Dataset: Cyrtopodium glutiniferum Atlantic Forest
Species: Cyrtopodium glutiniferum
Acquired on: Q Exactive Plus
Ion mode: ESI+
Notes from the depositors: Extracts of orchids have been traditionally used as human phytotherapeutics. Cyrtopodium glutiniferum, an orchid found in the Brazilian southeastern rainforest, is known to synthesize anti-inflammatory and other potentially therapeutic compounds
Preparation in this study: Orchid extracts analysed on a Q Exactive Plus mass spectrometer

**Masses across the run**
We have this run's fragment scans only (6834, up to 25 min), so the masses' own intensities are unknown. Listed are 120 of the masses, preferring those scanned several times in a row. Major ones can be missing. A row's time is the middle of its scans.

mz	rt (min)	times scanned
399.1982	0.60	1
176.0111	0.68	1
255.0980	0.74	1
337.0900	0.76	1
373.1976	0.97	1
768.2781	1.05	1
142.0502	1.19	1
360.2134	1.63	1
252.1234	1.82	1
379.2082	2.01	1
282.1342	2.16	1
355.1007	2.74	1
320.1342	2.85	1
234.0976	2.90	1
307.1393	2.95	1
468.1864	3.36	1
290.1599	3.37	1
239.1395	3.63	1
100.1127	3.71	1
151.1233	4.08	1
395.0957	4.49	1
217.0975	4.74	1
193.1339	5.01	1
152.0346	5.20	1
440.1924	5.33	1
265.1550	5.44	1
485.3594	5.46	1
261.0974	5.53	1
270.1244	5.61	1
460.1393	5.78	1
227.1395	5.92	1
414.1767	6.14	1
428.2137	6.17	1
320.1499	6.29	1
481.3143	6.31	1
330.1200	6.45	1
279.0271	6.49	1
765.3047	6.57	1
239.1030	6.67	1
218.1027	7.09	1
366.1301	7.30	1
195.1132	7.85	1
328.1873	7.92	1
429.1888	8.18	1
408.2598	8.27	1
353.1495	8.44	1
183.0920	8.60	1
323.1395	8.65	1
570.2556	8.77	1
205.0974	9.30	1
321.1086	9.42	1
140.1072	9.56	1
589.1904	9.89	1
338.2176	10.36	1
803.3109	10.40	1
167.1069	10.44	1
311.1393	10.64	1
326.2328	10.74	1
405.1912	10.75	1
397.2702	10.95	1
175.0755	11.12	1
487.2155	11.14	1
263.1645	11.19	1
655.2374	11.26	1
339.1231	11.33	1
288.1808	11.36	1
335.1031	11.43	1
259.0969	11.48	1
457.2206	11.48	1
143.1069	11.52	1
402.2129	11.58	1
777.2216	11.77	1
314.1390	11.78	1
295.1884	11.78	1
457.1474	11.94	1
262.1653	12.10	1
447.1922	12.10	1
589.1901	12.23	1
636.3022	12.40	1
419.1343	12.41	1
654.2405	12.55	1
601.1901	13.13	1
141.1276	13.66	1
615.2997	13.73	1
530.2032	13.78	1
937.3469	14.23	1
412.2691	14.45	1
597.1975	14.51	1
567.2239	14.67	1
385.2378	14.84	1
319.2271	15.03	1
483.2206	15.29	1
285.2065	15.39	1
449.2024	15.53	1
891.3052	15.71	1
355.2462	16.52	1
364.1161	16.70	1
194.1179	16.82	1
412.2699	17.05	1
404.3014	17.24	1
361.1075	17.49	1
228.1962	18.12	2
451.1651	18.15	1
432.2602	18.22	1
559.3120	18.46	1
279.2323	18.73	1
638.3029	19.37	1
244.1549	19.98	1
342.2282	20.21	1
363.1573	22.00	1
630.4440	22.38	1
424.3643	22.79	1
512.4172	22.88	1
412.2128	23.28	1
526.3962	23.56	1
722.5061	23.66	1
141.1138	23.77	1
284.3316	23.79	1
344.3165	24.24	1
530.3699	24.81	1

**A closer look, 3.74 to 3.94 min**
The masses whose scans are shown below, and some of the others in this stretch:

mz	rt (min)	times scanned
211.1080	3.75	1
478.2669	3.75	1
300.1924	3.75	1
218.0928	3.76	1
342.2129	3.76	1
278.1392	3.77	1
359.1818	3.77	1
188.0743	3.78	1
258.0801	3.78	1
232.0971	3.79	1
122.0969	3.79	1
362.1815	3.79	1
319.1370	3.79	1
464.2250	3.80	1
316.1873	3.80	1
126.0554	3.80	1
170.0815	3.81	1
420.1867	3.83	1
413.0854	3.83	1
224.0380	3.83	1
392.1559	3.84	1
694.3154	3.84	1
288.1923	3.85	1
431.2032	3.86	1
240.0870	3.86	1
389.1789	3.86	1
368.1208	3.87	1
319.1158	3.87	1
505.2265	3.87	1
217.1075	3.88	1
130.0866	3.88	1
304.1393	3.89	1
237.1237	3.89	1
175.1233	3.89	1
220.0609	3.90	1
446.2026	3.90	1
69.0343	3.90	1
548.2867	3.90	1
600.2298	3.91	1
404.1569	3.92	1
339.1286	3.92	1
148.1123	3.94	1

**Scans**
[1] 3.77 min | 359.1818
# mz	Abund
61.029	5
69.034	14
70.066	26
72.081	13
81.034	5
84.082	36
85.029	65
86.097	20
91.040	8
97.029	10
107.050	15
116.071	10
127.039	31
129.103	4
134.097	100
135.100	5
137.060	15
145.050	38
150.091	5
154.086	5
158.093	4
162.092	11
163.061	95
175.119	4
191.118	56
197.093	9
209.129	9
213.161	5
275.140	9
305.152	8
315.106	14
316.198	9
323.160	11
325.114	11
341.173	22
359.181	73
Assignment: Likely formula C16H26N2O7 ([M+H]+, ion C16H27N2O7+). Estimated probability 0.86.
Fragment ions:
- 61.029 C2H5O2+
- 69.034 C4H5O+
- 70.066 C4H8N+
- 72.081 C4H10N+
- 81.034 C5H5O+
- 84.082 C5H10N+
- 85.029 C4H5O2+
- 86.097 C5H12N+
- 91.040 C3H7O3+
- 97.029 C5H5O2+
- 107.050 C7H7O+
- 116.071 C5H10NO2+
- 127.039 C6H7O3+
- 129.103 C6H13N2O+
- 134.097 C9H12N+
- 137.060 C8H9O2+
- 145.050 C6H9O4+
- 150.091 C9H12NO+
- 154.086 C8H12NO2+
- 162.092 C10H12NO+
- 163.061 C6H11O5+
- 191.118 C11H15N2O+
- 197.093 C9H13N2O3+
- 209.129 C11H17N2O2+
- 213.161 C11H21N2O2+
- 275.140 C15H19N2O3+
- 305.152 C16H21N2O4+ loss of 3 H2O
- 341.173 C16H25N2O6+ loss of H2O
- 359.181 C16H27N2O7+ (precursor)

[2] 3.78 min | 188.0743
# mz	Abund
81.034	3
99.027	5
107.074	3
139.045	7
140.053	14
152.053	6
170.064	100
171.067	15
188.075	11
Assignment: Ion formula C8H14NO2S+; adduct and structure open. Estimated probability 1.00. Likely class: Azoles.
Fragment ions:
- 99.027 C5H7S+ loss of C3H7NO2
- 140.053 C7H10NS+ loss of CH4O2
- 152.053 C8H10NS+ loss of 2 H2O
- 170.064 C8H12NOS+ loss of H2O
- 188.075 C8H14NO2S+ (precursor)

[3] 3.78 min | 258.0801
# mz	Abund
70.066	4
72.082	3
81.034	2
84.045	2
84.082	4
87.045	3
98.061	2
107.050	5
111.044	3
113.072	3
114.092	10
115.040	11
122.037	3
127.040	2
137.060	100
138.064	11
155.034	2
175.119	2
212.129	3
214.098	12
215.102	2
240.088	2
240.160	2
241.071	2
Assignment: Tentatively COc1cc(CNC(CS)C(=O)O)ccc1O (C11H15NO4S, [M+H]+). Estimated probability 0.59. Likely class: Carboxylic acids and derivatives.
Fragment ions:
- 70.066 C4H8N+
- 84.082 C5H10N+
- 107.050 C7H7O+
- 114.092 C6H12NO+
- 115.040 C5H7O3+
- 137.060 C8H9O2+
Possible structures for C11H15NO4S [M+H]+ (probability):
- COc1cc(CNC(CS)C(=O)O)ccc1O, p=59%
- other, p=41%

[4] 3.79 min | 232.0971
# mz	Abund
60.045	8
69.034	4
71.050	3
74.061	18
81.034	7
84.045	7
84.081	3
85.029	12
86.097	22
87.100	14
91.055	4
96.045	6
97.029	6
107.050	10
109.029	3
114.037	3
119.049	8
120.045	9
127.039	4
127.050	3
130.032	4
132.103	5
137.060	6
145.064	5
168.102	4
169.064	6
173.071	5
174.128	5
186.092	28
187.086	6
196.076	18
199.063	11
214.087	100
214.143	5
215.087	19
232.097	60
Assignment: Likely formula C13H13NO3 ([M+H]+, ion C13H14NO3+). Estimated probability 0.70.
Fragment ions:
- 60.045 C2H6NO+
- 69.034 C4H5O+
- 74.061 C3H8NO+
- 81.034 C5H5O+
- 84.045 C4H6NO+
- 85.029 C4H5O2+
- 91.055 C7H7+
- 96.045 C5H6NO+
- 97.029 C5H5O2+
- 107.050 C7H7O+
- 119.049 C8H7O+
- 120.045 C7H6NO+
- 127.039 C6H7O3+
- 137.060 C8H9O2+ loss of C5H5NO
- 186.092 C12H12NO+ loss of CH2O2
- 196.076 C13H10NO+ loss of 2 H2O
- 199.063 C12H9NO2+•
- 214.087 C13H12NO2+ loss of H2O
- 232.097 C13H14NO3+ (precursor)

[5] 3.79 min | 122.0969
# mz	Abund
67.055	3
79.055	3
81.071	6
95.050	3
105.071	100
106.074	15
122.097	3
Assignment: Ion formula C8H12N+; adduct and structure open. Estimated probability 1.00. Likely class: Benzene and substituted derivatives.
Fragment ions:
- 81.071 C6H9+ loss of C2H3N
- 105.071 C8H9+ loss of NH3
- 122.097 C8H12N+ (precursor)

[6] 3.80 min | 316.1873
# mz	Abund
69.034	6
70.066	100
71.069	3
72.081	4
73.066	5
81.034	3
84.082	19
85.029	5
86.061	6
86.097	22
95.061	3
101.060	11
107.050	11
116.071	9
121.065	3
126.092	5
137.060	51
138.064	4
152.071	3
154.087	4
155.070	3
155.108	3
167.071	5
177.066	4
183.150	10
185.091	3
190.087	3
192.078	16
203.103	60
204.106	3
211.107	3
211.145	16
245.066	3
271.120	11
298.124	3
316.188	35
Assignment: Likely formula C14H25N3O5 ([M+H]+, ion C14H26N3O5+). Estimated probability 0.99.
Fragment ions:
- 69.034 C4H5O+
- 70.066 C4H8N+
- 73.066 C4H9O+
- 84.082 C5H10N+
- 85.029 C4H5O2+
- 86.061 C4H8NO+
- 86.097 C5H12N+
- 101.060 C5H9O2+
- 107.050 C7H7O+
- 116.071 C5H10NO2+
- 126.092 C7H12NO+
- 137.060 C8H9O2+
- 167.071 C9H11O3+
- 183.150 C10H19N2O+
- 203.103 C8H15N2O4+
- 211.145 C11H19N2O2+
- 316.188 C14H26N3O5+ (precursor)

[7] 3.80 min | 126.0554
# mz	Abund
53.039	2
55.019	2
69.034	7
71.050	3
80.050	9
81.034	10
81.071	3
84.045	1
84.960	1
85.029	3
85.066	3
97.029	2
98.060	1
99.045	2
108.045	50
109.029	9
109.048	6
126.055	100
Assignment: Ion formula C6H8NO2+; adduct and structure open. Estimated probability 1.00.
Fragment ions:
- 69.034 C4H5O+ loss of C2H3NO
- 71.050 C4H7O+ loss of C2HNO
- 80.050 C5H6N+ loss of CH2O2
- 81.034 C5H5O+ loss of CH3NO
- 85.029 C4H5O2+ loss of C2H3N
- 108.045 C6H6NO+ loss of H2O
- 109.029 C6H5O2+ loss of NH3
- 126.055 C6H8NO2+ (precursor)

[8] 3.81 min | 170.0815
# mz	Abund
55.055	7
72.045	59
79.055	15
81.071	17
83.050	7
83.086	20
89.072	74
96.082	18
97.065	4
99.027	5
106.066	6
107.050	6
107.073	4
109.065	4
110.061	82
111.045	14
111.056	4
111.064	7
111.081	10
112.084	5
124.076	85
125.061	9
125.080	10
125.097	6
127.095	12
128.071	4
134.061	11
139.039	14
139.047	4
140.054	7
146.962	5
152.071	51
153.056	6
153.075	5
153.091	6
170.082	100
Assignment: Ion formula C8H12NO3+; adduct and structure open. Estimated probability 0.99.
Fragment ions:
- 55.055 C4H7+
- 72.045 C3H6NO+ loss of C5H6O2
- 79.055 C6H7+ loss of C2H5NO3
- 81.071 C6H9+ loss of C2H3NO3
- 83.050 C5H7O+ loss of C3H5NO2
- 83.086 C6H11+ loss of C2HNO3
- 96.082 C6H10N+ loss of C2H2O3
- 97.065 C6H9O+ loss of C2H3NO2
- 106.066 C7H8N+ loss of CH2O2 + H2O
- 107.050 C7H7O+ loss of CH5NO2
- 109.065 C7H9O+ loss of CH3NO2
- 110.061 C6H8NO+ loss of C2H4O2
- 111.045 C6H7O2+ loss of C2H5NO
- 111.081 C7H11O+ loss of CHNO2
- 124.076 C7H10NO+ loss of CH2O2
- 125.061 C7H9O2+ loss of CH3NO
- 128.071 C6H10NO2+ loss of C2H2O
- 134.061 C8H8NO+ loss of 2 H2O
- 139.039 C7H7O3+ loss of CH5N
- 152.071 C8H10NO2+ loss of H2O
- 153.056 C8H9O3+ loss of NH3
- 170.082 C8H12NO3+ (precursor)

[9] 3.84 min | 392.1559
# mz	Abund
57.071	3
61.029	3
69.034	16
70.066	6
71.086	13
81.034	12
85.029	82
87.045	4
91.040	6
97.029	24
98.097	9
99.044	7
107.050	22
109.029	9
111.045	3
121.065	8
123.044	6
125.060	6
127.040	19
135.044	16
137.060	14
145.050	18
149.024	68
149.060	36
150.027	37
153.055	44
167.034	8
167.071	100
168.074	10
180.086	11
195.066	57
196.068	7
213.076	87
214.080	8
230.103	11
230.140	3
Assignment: Ion formula C16H26NO10+; adduct and structure open. Estimated probability 1.00.
Fragment ions:
- 69.034 C4H5O+
- 71.086 C5H11+
- 81.034 C5H5O+
- 85.029 C4H5O2+
- 91.040 C3H7O3+
- 97.029 C5H5O2+
- 99.044 C5H7O2+
- 107.050 C7H7O+
- 109.029 C6H5O2+
- 121.065 C8H9O+
- 123.044 C7H7O2+
- 125.060 C7H9O2+
- 127.040 C6H7O3+
- 135.044 C8H7O2+
- 137.060 C8H9O2+
- 145.050 C6H9O4+
- 149.024 C8H5O3+
- 149.060 C9H9O2+
- 153.055 C8H9O3+
- 167.034 C8H7O4+
- 167.071 C9H11O3+
- 195.066 C10H11O4+
- 213.076 C10H13O5+
- 230.103 C10H16NO5+

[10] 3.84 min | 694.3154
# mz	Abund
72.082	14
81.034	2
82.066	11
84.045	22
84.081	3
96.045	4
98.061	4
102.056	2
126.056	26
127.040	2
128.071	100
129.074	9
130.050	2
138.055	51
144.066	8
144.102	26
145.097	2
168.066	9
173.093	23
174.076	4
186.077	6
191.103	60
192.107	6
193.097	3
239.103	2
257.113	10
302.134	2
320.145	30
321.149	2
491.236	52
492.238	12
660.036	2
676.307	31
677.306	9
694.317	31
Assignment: C38H46F2N3O5S+ fits the precursor's mass; [M+H]+ of C38H45F2N3O5S. Structure not assigned.
Fragment ions:
- 72.082 C4H10N+
- 82.066 C5H8N+
- 84.045 C4H6NO+
- 126.056 C6H8NO2+
- 128.071 C6H10NO2+
- 138.055 C7H8NO2+
- 144.066 C6H10NO3+
- 144.102 C7H14NO2+
- 173.093 C7H13N2O3+
- 191.103 C7H15N2O4+
- 676.307 C38H44F2N3O4S+ loss of H2O
- 694.317 C38H46F2N3O5S+ (precursor)

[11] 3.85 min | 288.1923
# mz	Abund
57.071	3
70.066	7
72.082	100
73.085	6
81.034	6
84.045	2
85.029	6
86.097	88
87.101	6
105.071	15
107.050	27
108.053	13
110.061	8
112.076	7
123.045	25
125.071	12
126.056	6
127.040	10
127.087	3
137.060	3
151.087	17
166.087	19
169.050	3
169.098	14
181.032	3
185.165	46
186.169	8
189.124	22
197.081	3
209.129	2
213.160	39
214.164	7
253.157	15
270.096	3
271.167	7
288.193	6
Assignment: Likely formula C13H25N3O4 ([M+H]+, ion C13H26N3O4+). Estimated probability 1.00.
Fragment ions:
- 70.066 C4H8N+
- 72.082 C4H10N+
- 81.034 C5H5O+
- 85.029 C4H5O2+
- 86.097 C5H12N+
- 105.071 C8H9+
- 107.050 C7H7O+
- 110.061 C6H8NO+
- 112.076 C6H10NO+
- 123.045 C7H7O2+
- 125.071 C6H9N2O+
- 126.056 C6H8NO2+
- 127.040 C6H7O3+
- 151.087 C8H11N2O+
- 169.098 C8H13N2O2+
- 185.165 C10H21N2O+
- 189.124 C8H17N2O3+ loss of C5H9NO
- 213.160 C11H21N2O2+ loss of C2H5NO2
- 253.157 C13H21N2O3+ loss of H2O + NH3
- 271.167 C13H23N2O4+ loss of NH3
- 288.193 C13H26N3O4+ (precursor)
Possible structures for C13H25N3O4 [M+H]+ (probability):
- Val-Ile-Gly, CCC(C)C(NC(=O)C(N)C(C)C)C(=O)NCC(=O)O, p=6%
- Val-Leu-Gly, CC(C)CC(NC(=O)C(N)C(C)C)C(=O)NCC(=O)O, p=5%
- other, p=89%

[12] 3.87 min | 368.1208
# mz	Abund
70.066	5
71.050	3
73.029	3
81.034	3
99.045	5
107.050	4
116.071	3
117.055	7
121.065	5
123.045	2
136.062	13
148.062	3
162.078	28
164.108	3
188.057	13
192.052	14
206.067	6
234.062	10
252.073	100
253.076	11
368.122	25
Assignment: Likely formula C14H17N5O7 ([M+H]+, ion C14H18N5O7+). Estimated probability 0.99. Likely class: Purine nucleosides.
Fragment ions:
- 70.066 C4H8N+
- 99.045 C5H7O2+
- 117.055 C5H9O3+
- 121.065 C8H9O+
- 136.062 C5H6N5+
- 188.057 C8H6N5O+
- 206.067 C7H12NO6+
- 252.073 C9H10N5O4+
- 368.122 C14H18N5O7+ (precursor)
Possible structures for C14H17N5O7 [M+H]+ (probability):
- O=C(O)CC(Nc1ncnc2c1ncn2C1CC(O)C(CO)O1)C(=O)O (in silico), p=21%
- other, p=79%

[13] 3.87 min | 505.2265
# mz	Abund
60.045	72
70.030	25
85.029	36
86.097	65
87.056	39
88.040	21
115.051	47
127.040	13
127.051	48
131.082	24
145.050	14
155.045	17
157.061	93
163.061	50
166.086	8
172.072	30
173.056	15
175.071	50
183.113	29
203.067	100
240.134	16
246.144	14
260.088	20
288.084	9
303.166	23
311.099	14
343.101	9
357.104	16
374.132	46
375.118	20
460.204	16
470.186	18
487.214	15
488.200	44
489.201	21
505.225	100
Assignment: Likely formula C19H32N6O10 ([M+H]+, ion C19H33N6O10+). Estimated probability 1.00. Likely class: Polypeptides.
Fragment ions:
- 60.045 C2H6NO+
- 70.030 C3H4NO+
- 85.029 C4H5O2+
- 86.097 C5H12N+
- 87.056 C3H7N2O+
- 88.040 C3H6NO2+
- 115.051 C4H7N2O2+
- 127.040 C6H7O3+
- 127.051 C5H7N2O2+
- 131.082 C5H11N2O2+
- 145.050 C6H9O4+
- 155.045 C6H7N2O3+
- 157.061 C6H9N2O3+
- 163.061 C6H11O5+
- 166.086 C9H12NO2+
- 172.072 C6H10N3O3+
- 173.056 C6H9N2O4+
- 175.071 C6H11N2O4+
- 183.113 C9H15N2O2+
- 203.067 C7H11N2O5+
- 240.134 C9H16N6O2+•
- 260.088 C7H12N6O5+•
- 288.084 C10H14N3O7+
- 311.099 C11H19O10+
- 343.101 C11H15N6O7+
- 374.132 C13H20N5O8+
- 375.118 C15H21NO10+•
- 488.200 C19H30N5O10+ loss of NH3
- 505.225 C19H33N6O10+ (precursor)

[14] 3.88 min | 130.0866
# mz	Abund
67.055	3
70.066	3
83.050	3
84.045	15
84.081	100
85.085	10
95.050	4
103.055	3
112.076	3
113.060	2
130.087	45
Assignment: Ion formula C6H12NO2+; adduct and structure open. Estimated probability 1.00. Likely class: Carboxylic acids and derivatives.
Fragment ions:
- 84.045 C4H6NO+ loss of C2H6O
- 84.081 C5H10N+ loss of CH2O2
- 130.087 C6H12NO2+ (precursor)

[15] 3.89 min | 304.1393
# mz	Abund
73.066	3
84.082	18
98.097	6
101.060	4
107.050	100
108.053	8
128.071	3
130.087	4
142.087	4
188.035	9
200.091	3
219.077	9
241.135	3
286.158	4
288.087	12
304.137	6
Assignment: Likely formula C13H18O7 ([M+NH4]+, ion C13H22NO7+). Estimated probability 0.78.
Fragment ions:
- 101.060 C5H9O2+
- 107.050 C7H7O+
- 188.035 C10H6NO3+
Possible structures for C13H18O7 [M+NH4]+ (probability):
- Salicin, OCc1ccccc1OC1OC(CO)C(O)C(O)C1O, p=20%
- Gastrodin, OCc1ccc(OC2OC(CO)C(O)C(O)C2O)cc1, p=6%
- 2-hydroxybenzyl beta-d-glucopyranoside, OCC1OC(OCc2ccccc2O)C(O)C(O)C1O, p=5%
- other, p=69%

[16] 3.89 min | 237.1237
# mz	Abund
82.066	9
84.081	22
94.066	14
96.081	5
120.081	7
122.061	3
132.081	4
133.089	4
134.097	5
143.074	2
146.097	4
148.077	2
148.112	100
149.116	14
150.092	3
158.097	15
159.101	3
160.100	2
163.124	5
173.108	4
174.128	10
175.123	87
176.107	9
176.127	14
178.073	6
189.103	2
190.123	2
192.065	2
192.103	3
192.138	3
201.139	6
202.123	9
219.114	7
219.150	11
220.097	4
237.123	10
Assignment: Ion formula C12H17N2O3+; adduct and structure open. Estimated probability 1.00.
Fragment ions:
- 82.066 C5H8N+
- 84.081 C5H10N+
- 94.066 C6H8N+
- 96.081 C6H10N+
- 120.081 C8H10N+
- 134.097 C9H12N+
- 146.097 C10H12N+ loss of C2H5NO3
- 148.112 C10H14N+ loss of C2H3NO3
- 158.097 C11H12N+ loss of CH5NO3
- 163.124 C10H15N2+ loss of C2H2O3
- 175.123 C11H15N2+ loss of CH2O3
- 176.107 C11H14NO+ loss of CH3NO2
- 219.114 C12H15N2O2+ loss of H2O
- 220.097 C12H14NO3+ loss of NH3
- 237.123 C12H17N2O3+ (precursor)
Possible structures for C12H18N2O4 [M+H-H2O]+ (probability):
- pyrraline, NC(CCCCn1c(C=O)ccc1CO)C(=O)O, p=25%
- other, p=75%

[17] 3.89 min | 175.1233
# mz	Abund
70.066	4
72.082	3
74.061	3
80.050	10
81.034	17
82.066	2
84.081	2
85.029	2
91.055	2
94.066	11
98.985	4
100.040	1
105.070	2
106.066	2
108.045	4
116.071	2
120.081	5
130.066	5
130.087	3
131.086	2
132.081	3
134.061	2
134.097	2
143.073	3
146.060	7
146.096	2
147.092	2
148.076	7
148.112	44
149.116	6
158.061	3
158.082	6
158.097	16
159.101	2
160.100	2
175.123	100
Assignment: Ion formula C11H15N2+; adduct and structure open. Possibly formed in the source. Estimated probability 0.95.
Fragment ions:
- 70.066 C4H8N+
- 72.082 C4H10N+
- 80.050 C5H6N+ loss of C6H9N
- 82.066 C5H8N+ loss of C6H7N
- 84.081 C5H10N+ loss of C6H5N
- 91.055 C7H7+ loss of C4H8N2
- 94.066 C6H8N+ loss of C5H7N
- 120.081 C8H10N+ loss of C3H5N
- 130.066 C9H8N+ loss of C2H7N
- 132.081 C9H10N+ loss of C2H5N
- 134.097 C9H12N+ loss of C2H3N
- 148.112 C10H14N+ loss of HCN
- 158.097 C11H12N+ loss of NH3
- 175.123 C11H15N2+ (precursor)

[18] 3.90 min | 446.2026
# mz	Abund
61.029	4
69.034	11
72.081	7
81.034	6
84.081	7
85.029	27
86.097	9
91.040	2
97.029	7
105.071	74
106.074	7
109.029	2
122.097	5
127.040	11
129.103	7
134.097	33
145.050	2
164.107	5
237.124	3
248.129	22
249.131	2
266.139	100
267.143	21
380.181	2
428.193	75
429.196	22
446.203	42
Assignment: Likely formula C20H31NO10 ([M+H]+, ion C20H32NO10+). Estimated probability 0.99. Likely class: Organooxygen compounds.
Fragment ions:
- 61.029 C2H5O2+
- 69.034 C4H5O+
- 72.081 C4H10N+
- 81.034 C5H5O+
- 84.081 C5H10N+
- 85.029 C4H5O2+
- 86.097 C5H12N+
- 97.029 C5H5O2+
- 105.071 C8H9+
- 122.097 C8H12N+
- 127.040 C6H7O3+
- 134.097 C9H12N+
- 164.107 C10H14NO+
- 248.129 C14H18NO3+
- 266.139 C14H20NO4+
- 428.193 C20H30NO9+ loss of H2O
- 446.203 C20H32NO10+ (precursor)

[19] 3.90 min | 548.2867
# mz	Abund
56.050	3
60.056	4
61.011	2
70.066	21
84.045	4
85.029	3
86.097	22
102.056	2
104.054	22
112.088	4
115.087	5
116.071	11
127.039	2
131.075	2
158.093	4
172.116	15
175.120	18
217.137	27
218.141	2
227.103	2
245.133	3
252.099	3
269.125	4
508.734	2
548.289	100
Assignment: Likely formula C22H41N7O7S ([M+H]+, ion C22H42N7O7S+). Estimated probability 0.98. Likely class: Polypeptides.
Fragment ions:
- 56.050 C3H6N+
- 61.011 C2H5S+
- 70.066 C4H8N+
- 84.045 C4H6NO+
- 85.029 C4H5O2+
- 86.097 C5H12N+
- 102.056 C4H8NO2+
- 104.054 C4H10NS+
- 112.088 C5H10N3+
- 115.087 C5H11N2O+
- 116.071 C5H10NO2+
- 127.039 C6H7O3+
- 158.093 C6H12N3O2+
- 172.116 C9H18NS+
- 175.120 C6H15N4O2+
- 217.137 C10H21N2OS+
- 227.103 C10H15N2O4+
- 252.099 C11H14N3O4+
- 269.125 C11H17N4O4+
- 548.289 C22H42N7O7S+ (precursor)

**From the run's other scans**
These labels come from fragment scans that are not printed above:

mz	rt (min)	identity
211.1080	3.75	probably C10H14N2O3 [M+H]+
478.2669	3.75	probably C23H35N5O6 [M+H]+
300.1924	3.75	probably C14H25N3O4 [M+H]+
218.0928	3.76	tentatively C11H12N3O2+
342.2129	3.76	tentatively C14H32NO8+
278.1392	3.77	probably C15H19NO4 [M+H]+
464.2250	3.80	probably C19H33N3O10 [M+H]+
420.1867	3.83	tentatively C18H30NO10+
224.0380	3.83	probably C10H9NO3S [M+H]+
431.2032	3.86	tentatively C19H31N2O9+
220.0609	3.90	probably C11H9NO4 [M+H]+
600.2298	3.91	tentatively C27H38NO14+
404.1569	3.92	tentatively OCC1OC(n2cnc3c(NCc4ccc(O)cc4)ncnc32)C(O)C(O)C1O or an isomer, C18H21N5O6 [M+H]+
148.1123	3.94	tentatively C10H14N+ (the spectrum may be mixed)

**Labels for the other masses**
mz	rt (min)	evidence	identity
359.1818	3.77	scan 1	probably C16H26N2O7 [M+H]+
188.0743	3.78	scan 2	C8H14NO2S+
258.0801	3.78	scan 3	tentatively COc1cc(CNC(CS)C(=O)O)ccc1O, C11H15NO4S [M+H]+
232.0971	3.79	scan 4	probably C13H13NO3 [M+H]+
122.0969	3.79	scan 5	C8H12N+
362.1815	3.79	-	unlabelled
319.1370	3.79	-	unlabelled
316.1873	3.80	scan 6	probably C14H25N3O5 [M+H]+
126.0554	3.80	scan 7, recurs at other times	C6H8NO2+ (perhaps background, or a peak's tail)
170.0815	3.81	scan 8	C8H12NO3+
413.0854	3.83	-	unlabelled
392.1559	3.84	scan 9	C16H26NO10+
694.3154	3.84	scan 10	probably C38H45F2N3O5S [M+H]+
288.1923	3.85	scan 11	probably C13H25N3O4 [M+H]+
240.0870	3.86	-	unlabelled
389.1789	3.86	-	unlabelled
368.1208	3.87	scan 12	probably C14H17N5O7 [M+H]+
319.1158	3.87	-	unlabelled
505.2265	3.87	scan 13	probably C19H32N6O10 [M+H]+
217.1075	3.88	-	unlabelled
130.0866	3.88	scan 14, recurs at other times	C6H12NO2+ (perhaps background, or a peak's tail)
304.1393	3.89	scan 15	probably C13H18O7 [M+NH4]+
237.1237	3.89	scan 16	C12H17N2O3+
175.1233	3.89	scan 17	C11H15N2+
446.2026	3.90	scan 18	probably C20H31NO10 [M+H]+
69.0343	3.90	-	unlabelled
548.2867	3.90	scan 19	probably C22H41N7O7S [M+H]+
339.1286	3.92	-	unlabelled